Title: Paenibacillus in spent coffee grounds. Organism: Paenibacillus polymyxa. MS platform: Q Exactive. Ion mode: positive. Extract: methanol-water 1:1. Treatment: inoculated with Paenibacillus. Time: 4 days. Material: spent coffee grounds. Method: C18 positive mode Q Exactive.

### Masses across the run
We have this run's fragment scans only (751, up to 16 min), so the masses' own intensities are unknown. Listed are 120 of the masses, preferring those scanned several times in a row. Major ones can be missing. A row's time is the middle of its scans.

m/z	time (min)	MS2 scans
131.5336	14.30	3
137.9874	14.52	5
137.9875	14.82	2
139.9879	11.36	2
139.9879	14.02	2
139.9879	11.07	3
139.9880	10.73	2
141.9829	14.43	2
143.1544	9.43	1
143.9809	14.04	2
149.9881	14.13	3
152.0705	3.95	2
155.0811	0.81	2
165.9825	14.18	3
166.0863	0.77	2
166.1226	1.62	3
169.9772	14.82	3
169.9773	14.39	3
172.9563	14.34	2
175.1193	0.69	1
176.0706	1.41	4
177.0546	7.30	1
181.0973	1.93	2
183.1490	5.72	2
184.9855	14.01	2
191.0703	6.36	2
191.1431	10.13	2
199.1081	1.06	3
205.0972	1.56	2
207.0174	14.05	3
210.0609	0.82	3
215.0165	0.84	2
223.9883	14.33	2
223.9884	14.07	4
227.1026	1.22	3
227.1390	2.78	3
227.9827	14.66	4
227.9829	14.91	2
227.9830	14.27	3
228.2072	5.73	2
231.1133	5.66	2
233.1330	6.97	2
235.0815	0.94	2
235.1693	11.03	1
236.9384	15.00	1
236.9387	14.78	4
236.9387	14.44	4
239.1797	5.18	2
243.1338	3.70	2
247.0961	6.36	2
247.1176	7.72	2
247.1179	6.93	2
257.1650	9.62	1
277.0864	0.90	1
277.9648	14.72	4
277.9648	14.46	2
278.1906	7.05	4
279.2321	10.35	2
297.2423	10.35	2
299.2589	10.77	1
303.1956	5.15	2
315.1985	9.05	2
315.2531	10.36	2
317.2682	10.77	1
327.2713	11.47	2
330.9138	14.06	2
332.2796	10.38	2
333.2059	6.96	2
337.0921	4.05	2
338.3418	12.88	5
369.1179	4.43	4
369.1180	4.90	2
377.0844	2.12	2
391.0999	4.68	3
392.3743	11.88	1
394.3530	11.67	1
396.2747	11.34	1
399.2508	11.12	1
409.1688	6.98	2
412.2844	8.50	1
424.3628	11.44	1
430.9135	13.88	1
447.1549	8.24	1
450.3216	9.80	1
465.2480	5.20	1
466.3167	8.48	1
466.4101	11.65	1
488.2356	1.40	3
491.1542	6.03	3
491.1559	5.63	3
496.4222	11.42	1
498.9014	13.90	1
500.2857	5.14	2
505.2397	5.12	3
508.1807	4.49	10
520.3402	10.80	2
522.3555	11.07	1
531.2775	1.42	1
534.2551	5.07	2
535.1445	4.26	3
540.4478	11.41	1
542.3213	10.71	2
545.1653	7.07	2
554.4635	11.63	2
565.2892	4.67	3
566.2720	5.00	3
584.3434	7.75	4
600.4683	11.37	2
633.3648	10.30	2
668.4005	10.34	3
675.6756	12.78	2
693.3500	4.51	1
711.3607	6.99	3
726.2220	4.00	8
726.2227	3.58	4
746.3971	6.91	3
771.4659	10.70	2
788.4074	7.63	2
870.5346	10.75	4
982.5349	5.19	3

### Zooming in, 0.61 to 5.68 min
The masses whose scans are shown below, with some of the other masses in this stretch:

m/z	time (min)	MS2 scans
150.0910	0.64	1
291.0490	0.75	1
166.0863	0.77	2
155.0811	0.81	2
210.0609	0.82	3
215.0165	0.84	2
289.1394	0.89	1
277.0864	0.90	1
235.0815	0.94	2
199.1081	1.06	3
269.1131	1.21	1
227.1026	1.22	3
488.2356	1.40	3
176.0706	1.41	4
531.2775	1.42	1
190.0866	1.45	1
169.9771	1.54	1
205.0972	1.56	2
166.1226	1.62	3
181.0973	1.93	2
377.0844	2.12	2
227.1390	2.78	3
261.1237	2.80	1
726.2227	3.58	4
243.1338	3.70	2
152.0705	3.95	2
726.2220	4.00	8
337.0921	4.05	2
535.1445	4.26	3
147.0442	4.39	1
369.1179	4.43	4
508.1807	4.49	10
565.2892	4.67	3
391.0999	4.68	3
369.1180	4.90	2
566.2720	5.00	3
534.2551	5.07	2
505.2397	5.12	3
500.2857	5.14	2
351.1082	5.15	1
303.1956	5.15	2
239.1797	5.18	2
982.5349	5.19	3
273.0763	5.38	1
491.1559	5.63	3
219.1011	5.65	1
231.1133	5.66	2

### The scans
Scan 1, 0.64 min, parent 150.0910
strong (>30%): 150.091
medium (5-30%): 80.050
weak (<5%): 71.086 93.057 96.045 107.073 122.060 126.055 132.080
Ion formula C9H12NO+; adduct and structure open. Confidence 0.98.
Peaks:
  80.050 = C5H6N+
  93.057 = C6H7N+•
  96.045 = C5H6NO+
  107.073 = C7H9N+•
  122.060 = C7H8NO+
  132.080 = C9H10N+
  150.091 = C9H12NO+ (precursor)

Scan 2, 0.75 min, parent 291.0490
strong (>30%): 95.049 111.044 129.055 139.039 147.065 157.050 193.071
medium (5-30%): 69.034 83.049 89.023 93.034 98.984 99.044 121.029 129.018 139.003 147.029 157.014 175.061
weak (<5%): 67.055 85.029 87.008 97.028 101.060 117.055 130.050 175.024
Likely formula C7H15O10P ([M+H]+, ion C7H16O10P+). Confidence 0.73.
Peaks:
  69.034 = C4H5O+
  83.049 = C5H7O+
  89.023 = C3H5O3+
  93.034 = C6H5O+
  95.049 = C6H7O+
  98.984 = H4O4P+
  99.044 = C5H7O2+
  111.044 = C6H7O2+
  117.055 = C5H9O3+
  121.029 = C7H5O2+
  129.018 = C5H5O4+
  129.055 = C6H9O3+
  139.039 = C7H7O3+
  147.029 = C5H7O5+
  147.065 = C6H11O4+
  157.014 = C6H5O5+
  157.050 = C7H9O4+
  193.071 = C7H13O6+
Ranked candidates for C7H15O10P [M+H]+:
  O=C(O)C(O)CC(O)C(O)C(O)COP(=O)(O)O (in silico), p=15%
  other, p=85%

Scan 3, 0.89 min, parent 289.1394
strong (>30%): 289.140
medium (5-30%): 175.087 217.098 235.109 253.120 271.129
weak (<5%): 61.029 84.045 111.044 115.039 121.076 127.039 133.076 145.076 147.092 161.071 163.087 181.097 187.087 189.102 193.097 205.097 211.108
Likely formula C12H20N2O6 ([M+H]+, ion C12H21N2O6+). Confidence 0.97. Class: Diazines.
Peaks:
  61.029 = C2H5O2+
  84.045 = C4H6NO+
  111.044 = C6H7O2+
  115.039 = C5H7O3+
  121.076 = C7H9N2+
  127.039 = C6H7O3+
  133.076 = C8H9N2+
  145.076 = C9H9N2+
  147.092 = C9H11N2+
  161.071 = C9H9N2O+
  163.087 = C9H11N2O+
  175.087 = C10H11N2O+
  181.097 = C9H13N2O2+
  187.087 = C11H11N2O+
  189.102 = C11H13N2O+
  193.097 = C10H13N2O2+
  205.097 = C11H13N2O2+
  211.108 = C10H15N2O3+
  217.098 = C12H13N2O2+
  235.109 = C12H15N2O3+
  271.129 = C12H19N2O5+
  289.140 = C12H21N2O6+ (precursor)
Ranked candidates for C12H20N2O6 [M+H]+:
  4-[6-(2,3,4-trihydroxybutyl)pyrazin-2-yl]butane-1,2,3-triol, OCC(O)C(O)Cc1cncc(CC(O)C(O)CO)n1, p=13%
  1-[5-(3,4-dihydroxybutyl)pyrazin-2-yl]butane-1,2,3,4-tetrol, OCC(O)CCc1cnc(C(O)C(O)C(O)CO)cn1, p=9%
  4-[5-(2,3,4-trihydroxybutyl)pyrazin-2-yl]butane-1,2,3-triol, OCC(O)C(O)Cc1cnc(CC(O)C(O)CO)cn1 (in silico), p=6%
  1-[5-(4,4-dihydroxybutyl)pyrazin-2-yl]butane-1,2,3,4-tetrol, OCC(O)C(O)C(O)c1cnc(CCCC(O)O)cn1, p=3%
  other, p=69%

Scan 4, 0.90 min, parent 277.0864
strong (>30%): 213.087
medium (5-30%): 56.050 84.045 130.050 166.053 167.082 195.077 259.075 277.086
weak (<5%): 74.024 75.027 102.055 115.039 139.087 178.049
Ion formula C10H17N2O5S+; adduct and structure open. Confidence 1.00. Class: Carboxylic acids and derivatives.
Peaks:
  56.050 = C3H6N+
  84.045 = C4H6NO+
  130.050 = C5H8NO3+
  166.053 = C5H12NO3S+
  167.082 = C8H11N2O2+
  195.077 = C9H11N2O3+
  213.087 = C9H13N2O4+
  259.075 = C10H15N2O4S+
  277.086 = C10H17N2O5S+ (precursor)

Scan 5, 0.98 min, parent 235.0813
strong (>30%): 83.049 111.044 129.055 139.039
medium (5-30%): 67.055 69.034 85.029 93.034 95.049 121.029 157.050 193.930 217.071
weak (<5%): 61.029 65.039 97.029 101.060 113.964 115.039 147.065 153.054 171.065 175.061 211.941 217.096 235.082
Ion formula C9H15O7+; adduct and structure open. Confidence 0.99. Class: Organooxygen compounds.
Peaks:
  67.055 = C5H7+
  69.034 = C4H5O+
  83.049 = C5H7O+
  85.029 = C4H5O2+
  93.034 = C6H5O+
  95.049 = C6H7O+
  111.044 = C6H7O2+
  121.029 = C7H5O2+
  129.055 = C6H9O3+
  139.039 = C7H7O3+
  157.050 = C7H9O4+
  171.065 = C8H11O4+
  217.071 = C9H13O6+
  235.082 = C9H15O7+ (precursor)

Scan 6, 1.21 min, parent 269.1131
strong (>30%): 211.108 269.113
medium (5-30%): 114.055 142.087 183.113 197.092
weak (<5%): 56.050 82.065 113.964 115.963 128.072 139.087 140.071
Likely formula C12H16N2O5 ([M+H]+, ion C12H17N2O5+). Confidence 0.90.
Peaks:
  56.050 = C3H6N+
  114.055 = C5H8NO2+
  142.087 = C7H12NO2+
  183.113 = C9H15N2O2+
  197.092 = C9H13N2O3+
  211.108 = C10H15N2O3+
  269.113 = C12H17N2O5+ (precursor)

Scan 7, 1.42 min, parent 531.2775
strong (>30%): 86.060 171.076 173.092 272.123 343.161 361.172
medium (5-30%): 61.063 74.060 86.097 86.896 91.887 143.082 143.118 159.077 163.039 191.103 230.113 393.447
Likely formula C22H38N6O9 ([M+H]+, ion C22H39N6O9+). Confidence 0.95. Class: Carboxylic acids and derivatives.
Peaks:
  74.060 = C3H8NO+
  86.060 = C4H8NO+
  86.097 = C5H12N+
  143.082 = C6H11N2O2+
  143.118 = C7H15N2O+
  159.077 = C6H11N2O3+
  163.039 = C9H7O3+
  171.076 = C7H11N2O3+
  173.092 = C7H13N2O3+
  230.113 = C9H16N3O4+
  343.161 = C14H23N4O6+
  361.172 = C14H25N4O7+

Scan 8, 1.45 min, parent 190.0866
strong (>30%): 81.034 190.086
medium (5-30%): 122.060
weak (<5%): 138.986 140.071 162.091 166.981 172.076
Ion formula C11H12NO2+; adduct and structure open. Confidence 0.99.
Peaks:
  81.034 = C5H5O+
  122.060 = C7H8NO+
  162.091 = C10H12NO+
  172.076 = C11H10NO+
  190.086 = C11H12NO2+ (precursor)
Ranked candidates for C11H11NO2 [M+H]+:
  4-(furan-2-ylmethylamino)phenol, Oc1ccc(NCc2ccco2)cc1, p=7%
  2-Acetyl-1-furfurylpyrrole, CC(=O)c1cccn1Cc1ccco1, p=5%
  other, p=88%

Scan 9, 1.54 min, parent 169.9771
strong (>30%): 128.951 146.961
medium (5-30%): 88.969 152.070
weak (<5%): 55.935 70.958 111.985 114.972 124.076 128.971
Likely inorganic or metal-containing ion. Confidence 0.80.

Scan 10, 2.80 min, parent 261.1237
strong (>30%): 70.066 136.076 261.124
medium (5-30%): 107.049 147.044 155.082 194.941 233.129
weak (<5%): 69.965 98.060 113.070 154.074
Level 2: cyclo(tyrosyl-prolyl) | C14H16N2O3 | [M+H]+ | C12CCCN1C(=O)C(Cc1ccc(O)cc1)N=C2O. Class: Organic acids and derivatives / Carboxylic acids and derivatives.
Peaks:
  70.066 = C4H8N+ pyrrolinium (proline/pyrrolidine immonium)
  98.060 = C5H8NO+
  107.049 = C7H7O+ hydroxybenzyl
  113.070 = C5H9N2O+
  136.076 = C8H10NO+ tyrosine immonium
  147.044 = C9H7O2+
  155.082 = C7H11N2O2+ from *C1N=C(O)C2CCCN2C1=O
  233.129 = C13H17N2O2+
  261.124 = C14H17N2O3+ (precursor)

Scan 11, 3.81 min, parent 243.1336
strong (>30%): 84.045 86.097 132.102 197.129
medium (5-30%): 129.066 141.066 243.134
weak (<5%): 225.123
Level 3: related to the [M+H]+ ion of Pyroglutamylvaline, CC(C)C(NC(=O)C1CCC(=O)N1)C(=O)O, with +CH2 (+14.0157 Da). Likely C11H18N2O4, observed as [M+H]+. Suggests one more CH2 (methylated form or homolog). The link is tentative.
Peaks:
  84.045 = C4H6NO+
  86.097 = C5H12N+
  129.066 = C5H9N2O2+
  132.102 = C6H14NO2+
  197.129 = C10H17N2O2+
  225.123 = C11H17N2O3+
  243.134 = C11H19N2O4+ (precursor)

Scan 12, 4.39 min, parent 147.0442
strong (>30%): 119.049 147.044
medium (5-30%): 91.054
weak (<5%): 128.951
Ion formula C9H7O2+; adduct and structure open. Confidence 1.00.
Peaks:
  91.054 = C7H7+
  119.049 = C8H7O+
  147.044 = C9H7O2+ (precursor)

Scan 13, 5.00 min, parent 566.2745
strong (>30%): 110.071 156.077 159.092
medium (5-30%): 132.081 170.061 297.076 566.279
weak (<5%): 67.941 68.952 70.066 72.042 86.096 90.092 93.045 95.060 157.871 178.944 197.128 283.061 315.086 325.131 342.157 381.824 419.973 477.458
Likely formula C28H35N7O6 ([M+H]+, ion C28H36N7O6+). Confidence 0.97. Class: Polypeptides.
Peaks:
  86.096 = C5H12N+
  110.071 = C5H8N3+
  132.081 = C9H10N+
  156.077 = C6H10N3O2+
  159.092 = C10H11N2+
  170.061 = C11H8NO+
  297.076 = C17H13O5+
  315.086 = C17H15O6+
  566.279 = C28H36N7O6+ (precursor)
Ranked candidates:
  CCC(C)C(NC(=O)C1CCC(=O)N1)C(=O)NC(Cc1c[nH]c2ccccc12)C(=O)NC(Cc1cnc[nH]1)C(=O)O as [M+H]+ (in silico), p=14%
  CC(C)CC(NC(=O)C1CCC(=O)N1)C(=O)NC(Cc1c[nH]c2ccccc12)C(=O)NC(Cc1cnc[nH]1)C(=O)O as [M+H]+ (in silico), p=4%
  CCC(C)C(NC(=O)C(N)CCC(=O)O)C(=O)NC(Cc1c[nH]c2ccccc12)C(=O)NC(Cc1cnc[nH]1)C(=O)O as [M+H-H2O]+ (in silico), p=3%
  other, p=79%

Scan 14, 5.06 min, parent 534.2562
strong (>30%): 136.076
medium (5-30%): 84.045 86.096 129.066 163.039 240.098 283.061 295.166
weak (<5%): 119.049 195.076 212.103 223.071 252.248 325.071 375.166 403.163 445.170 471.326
Likely formula C25H35N5O8 ([M+H]+, ion C25H36N5O8+). Confidence 0.90. Class: Polypeptides.
Peaks:
  84.045 = C4H6NO+
  86.096 = C5H12N+
  129.066 = C5H9N2O2+
  136.076 = C8H10NO+
  163.039 = C9H7O3+
  240.098 = C10H14N3O4+
  295.166 = C15H23N2O4+
  403.163 = C19H23N4O6+
Ranked candidates for C25H35N5O8 [M+H]+:
  CC(C)CC(NC(=O)C(Cc1ccc(O)cc1)NC(=O)C(CCC(N)=O)NC(=O)C1CCC(=O)N1)C(=O)O (in silico), p=8%
  CCC(C)C(NC(=O)C(Cc1ccc(O)cc1)NC(=O)C(CCC(N)=O)NC(=O)C1CCC(=O)N1)C(=O)O (in silico), p=4%
  other, p=88%

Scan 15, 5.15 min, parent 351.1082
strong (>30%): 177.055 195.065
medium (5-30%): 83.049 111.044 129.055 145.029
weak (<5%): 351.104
[M+H-H2O]+ of C17H20O9; a weak lead is 3-O-Feruloylquinic acid, COc1cc(C=CC(=O)OC2CC(O)(C(=O)O)CC(O)C2O)ccc1O or something close to it. Confidence 0.64.
Peaks:
  83.049 = C5H7O+
  111.044 = C6H7O2+
  129.055 = C6H9O3+
  145.029 = C9H5O2+
  177.055 = C10H9O3+
  195.065 = C10H11O4+
  351.104 = C17H19O8+ (precursor)
Ranked candidates:
  3-O-Feruloylquinic acid, COc1cc(C=CC(=O)OC2CC(O)(C(=O)O)CC(O)C2O)ccc1O as [M+H-H2O]+, p=48%
  COc1cc(C=CC(=O)OC2CC(C(=O)O)=CC(O)C2O)ccc1O as [M+H]+, p=8%
  3-Feruloyl-1,5-quinolactone, COc1cc(C=CC(=O)OC2CC3(O)CC(OC3=O)C2O)ccc1O as [M+H]+, p=7%
  4-Feruloylquinic acid, COc1cc(C=CC(=O)OC2C(O)CC(O)(C(=O)O)CC2O)ccc1O as [M+H-H2O]+, p=5%
  COc1cc(C=CC(=O)O)ccc1OC(=O)C1=CC(O)C(O)C(O)C1 as [M+H]+, p=3%
  other, p=29%

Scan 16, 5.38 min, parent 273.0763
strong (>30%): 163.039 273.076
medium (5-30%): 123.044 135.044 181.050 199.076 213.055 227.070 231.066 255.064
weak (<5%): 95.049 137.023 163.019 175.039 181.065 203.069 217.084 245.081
Ion formula C15H13O5+; adduct and structure open. Confidence 1.00.
Peaks:
  123.044 = C7H7O2+
  135.044 = C8H7O2+
  163.039 = C9H7O3+
  181.050 = C9H9O4+
  199.076 = C13H11O2+
  213.055 = C13H9O3+
  227.070 = C14H11O3+
  231.066 = C13H11O4+
  245.081 = C14H13O4+
  273.076 = C15H13O5+ (precursor)

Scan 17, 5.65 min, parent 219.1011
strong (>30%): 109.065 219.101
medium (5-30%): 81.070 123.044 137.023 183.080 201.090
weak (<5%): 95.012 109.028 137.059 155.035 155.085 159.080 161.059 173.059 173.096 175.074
Ion formula C13H15O3+; adduct and structure open. Confidence 0.95.
Peaks:
  81.070 = C6H9+
  109.065 = C7H9O+
  123.044 = C7H7O2+
  137.023 = C7H5O3+
  137.059 = C8H9O2+
  183.080 = C13H11O+
  219.101 = C13H15O3+ (precursor)

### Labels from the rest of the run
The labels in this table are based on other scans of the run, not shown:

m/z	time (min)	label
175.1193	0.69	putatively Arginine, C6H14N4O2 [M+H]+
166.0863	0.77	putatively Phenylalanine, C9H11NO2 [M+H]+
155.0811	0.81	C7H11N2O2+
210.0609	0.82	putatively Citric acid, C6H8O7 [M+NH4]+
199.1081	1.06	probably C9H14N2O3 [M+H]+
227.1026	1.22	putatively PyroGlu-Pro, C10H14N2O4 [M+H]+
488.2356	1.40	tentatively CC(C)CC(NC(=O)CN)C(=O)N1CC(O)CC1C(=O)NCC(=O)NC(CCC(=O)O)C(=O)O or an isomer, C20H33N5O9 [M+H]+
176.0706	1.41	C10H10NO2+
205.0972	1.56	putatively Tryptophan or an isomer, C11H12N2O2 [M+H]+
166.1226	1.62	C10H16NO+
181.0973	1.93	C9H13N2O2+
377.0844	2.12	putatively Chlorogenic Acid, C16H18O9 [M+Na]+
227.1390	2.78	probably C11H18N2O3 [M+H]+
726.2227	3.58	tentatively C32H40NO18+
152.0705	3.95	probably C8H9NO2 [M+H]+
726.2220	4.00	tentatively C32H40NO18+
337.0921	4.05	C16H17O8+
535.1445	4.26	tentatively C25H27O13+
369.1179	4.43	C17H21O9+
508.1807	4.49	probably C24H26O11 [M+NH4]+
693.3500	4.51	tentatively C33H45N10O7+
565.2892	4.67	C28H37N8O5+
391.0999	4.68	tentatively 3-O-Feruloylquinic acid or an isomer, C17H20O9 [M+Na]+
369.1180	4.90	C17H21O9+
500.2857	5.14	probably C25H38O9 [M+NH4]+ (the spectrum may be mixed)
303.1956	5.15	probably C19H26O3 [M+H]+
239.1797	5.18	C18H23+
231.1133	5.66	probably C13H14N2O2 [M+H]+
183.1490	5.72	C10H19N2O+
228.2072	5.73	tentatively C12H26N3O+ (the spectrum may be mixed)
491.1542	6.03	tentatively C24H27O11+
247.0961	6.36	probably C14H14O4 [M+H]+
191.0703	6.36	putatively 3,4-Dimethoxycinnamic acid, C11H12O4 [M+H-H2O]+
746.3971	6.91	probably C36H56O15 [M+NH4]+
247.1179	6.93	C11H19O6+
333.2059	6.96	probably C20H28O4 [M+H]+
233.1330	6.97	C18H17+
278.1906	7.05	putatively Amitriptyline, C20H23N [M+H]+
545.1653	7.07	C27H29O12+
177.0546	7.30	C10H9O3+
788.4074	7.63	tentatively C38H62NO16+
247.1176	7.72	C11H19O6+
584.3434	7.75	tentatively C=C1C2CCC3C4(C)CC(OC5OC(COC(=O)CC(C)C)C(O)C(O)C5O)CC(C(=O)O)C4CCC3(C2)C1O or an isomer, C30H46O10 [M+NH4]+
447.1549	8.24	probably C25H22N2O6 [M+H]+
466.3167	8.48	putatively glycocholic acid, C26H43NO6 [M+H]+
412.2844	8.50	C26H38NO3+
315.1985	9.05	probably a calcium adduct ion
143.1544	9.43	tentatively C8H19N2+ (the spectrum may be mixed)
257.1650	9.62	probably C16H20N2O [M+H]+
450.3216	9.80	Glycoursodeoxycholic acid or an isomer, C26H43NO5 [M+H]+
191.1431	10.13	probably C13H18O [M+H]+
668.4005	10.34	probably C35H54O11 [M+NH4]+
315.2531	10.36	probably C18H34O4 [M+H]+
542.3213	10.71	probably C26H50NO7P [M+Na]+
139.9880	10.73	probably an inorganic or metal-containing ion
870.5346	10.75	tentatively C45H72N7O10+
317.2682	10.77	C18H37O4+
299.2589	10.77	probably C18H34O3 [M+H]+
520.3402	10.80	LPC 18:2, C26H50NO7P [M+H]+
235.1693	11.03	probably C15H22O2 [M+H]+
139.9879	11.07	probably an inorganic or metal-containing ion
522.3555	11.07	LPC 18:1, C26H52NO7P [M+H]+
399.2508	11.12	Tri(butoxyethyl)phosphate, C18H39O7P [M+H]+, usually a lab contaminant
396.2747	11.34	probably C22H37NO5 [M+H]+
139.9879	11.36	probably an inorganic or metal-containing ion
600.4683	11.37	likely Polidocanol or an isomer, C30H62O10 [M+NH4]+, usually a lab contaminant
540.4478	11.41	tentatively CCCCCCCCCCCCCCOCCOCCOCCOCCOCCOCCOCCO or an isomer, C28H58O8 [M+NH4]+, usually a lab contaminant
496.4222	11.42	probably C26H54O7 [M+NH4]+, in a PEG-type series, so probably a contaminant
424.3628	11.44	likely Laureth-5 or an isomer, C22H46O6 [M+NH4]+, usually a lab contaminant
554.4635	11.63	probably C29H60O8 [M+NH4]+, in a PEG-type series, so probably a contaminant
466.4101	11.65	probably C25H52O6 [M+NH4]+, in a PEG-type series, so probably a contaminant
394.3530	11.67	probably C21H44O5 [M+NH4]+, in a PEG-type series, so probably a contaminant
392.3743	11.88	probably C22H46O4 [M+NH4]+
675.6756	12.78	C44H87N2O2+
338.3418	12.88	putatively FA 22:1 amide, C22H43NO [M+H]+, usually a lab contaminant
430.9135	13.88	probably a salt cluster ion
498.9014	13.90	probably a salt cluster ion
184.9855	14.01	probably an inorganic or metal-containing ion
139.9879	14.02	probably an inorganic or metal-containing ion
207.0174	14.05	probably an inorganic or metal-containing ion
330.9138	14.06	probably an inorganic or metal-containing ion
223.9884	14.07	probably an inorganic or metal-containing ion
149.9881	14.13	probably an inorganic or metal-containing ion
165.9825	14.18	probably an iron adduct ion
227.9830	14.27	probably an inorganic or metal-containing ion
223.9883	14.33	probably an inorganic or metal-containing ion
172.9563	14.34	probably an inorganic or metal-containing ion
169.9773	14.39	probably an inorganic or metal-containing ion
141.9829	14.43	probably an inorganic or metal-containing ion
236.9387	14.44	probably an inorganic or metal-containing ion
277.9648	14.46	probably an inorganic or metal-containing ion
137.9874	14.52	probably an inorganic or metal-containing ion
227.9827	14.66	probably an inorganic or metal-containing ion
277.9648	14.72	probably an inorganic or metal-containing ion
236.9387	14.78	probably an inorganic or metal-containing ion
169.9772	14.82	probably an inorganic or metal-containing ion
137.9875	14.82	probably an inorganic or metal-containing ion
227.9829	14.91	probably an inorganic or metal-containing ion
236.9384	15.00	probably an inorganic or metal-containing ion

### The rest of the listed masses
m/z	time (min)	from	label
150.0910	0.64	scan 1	C9H12NO+
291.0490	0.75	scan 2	probably C7H15O10P [M+H]+
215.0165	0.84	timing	probably [M+Na]+ of the molecule that gives 210.0609 (putatively Citric acid)
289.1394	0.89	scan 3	probably C12H20N2O6 [M+H]+
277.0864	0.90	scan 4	C10H17N2O5S+
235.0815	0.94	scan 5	C9H15O7+
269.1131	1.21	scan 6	probably C12H16N2O5 [M+H]+
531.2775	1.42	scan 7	probably C22H38N6O9 [M+H]+
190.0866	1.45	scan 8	C11H12NO2+
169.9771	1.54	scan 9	probably an inorganic or metal-containing ion
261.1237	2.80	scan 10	putatively cyclo(tyrosyl-prolyl), C14H16N2O3 [M+H]+
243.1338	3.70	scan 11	probably C11H18N2O4 [M+H]+
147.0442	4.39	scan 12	C9H7O2+
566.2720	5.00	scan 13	probably C28H35N7O6 [M+H]+
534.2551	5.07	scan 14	probably C25H35N5O8 [M+H]+
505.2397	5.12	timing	probably [M+Na]+ of the molecule that gives 500.2857 (C25H38O9)
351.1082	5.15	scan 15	tentatively 3-O-Feruloylquinic acid or an isomer, C17H20O9 [M+H-H2O]+
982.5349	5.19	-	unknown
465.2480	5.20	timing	probably [M+H-H2O]+ of the molecule that gives 500.2857 (C25H38O9)
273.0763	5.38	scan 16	C15H13O5+
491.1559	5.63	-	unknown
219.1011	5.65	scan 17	C13H15O3+
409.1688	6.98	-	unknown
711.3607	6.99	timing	probably [M+H-H2O]+ of the molecule that gives 746.3971 (C36H56O15)
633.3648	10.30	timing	probably [M+H-H2O]+ of the molecule that gives 668.4005 (C35H54O11)
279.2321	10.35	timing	probably [M+H-2H2O]+ of the molecule that gives 315.2531 (C18H34O4)
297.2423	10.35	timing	probably [M+H-H2O]+ of the molecule that gives 315.2531 (C18H34O4)
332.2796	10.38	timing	probably [M+NH4]+ of the molecule that gives 315.2531 (C18H34O4)
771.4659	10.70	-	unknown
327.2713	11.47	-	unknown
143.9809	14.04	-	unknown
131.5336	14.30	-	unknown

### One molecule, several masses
- At 0.82 min, 2 masses probably come from one molecule, putatively Citric acid (C6H8O7): 210.0609 [M+NH4]+ and 215.0165 [M+Na]+.
- At 5.14 min, 3 masses probably come from one molecule, C25H38O9: 500.2857 [M+NH4]+, 505.2397 [M+Na]+ and 465.2480 [M+H-H2O]+.
- At 6.91 min, 2 masses probably come from one molecule, C36H56O15: 746.3971 [M+NH4]+ and 711.3607 [M+H-H2O]+.
- At 10.34 min, 2 masses probably come from one molecule, C35H54O11: 668.4005 [M+NH4]+ and 633.3648 [M+H-H2O]+.
- At 10.36 min, 4 masses probably come from one molecule, C18H34O4: 315.2531 [M+H]+, 332.2796 [M+NH4]+, 297.2423 [M+H-H2O]+ and 279.2321 [M+H-2H2O]+.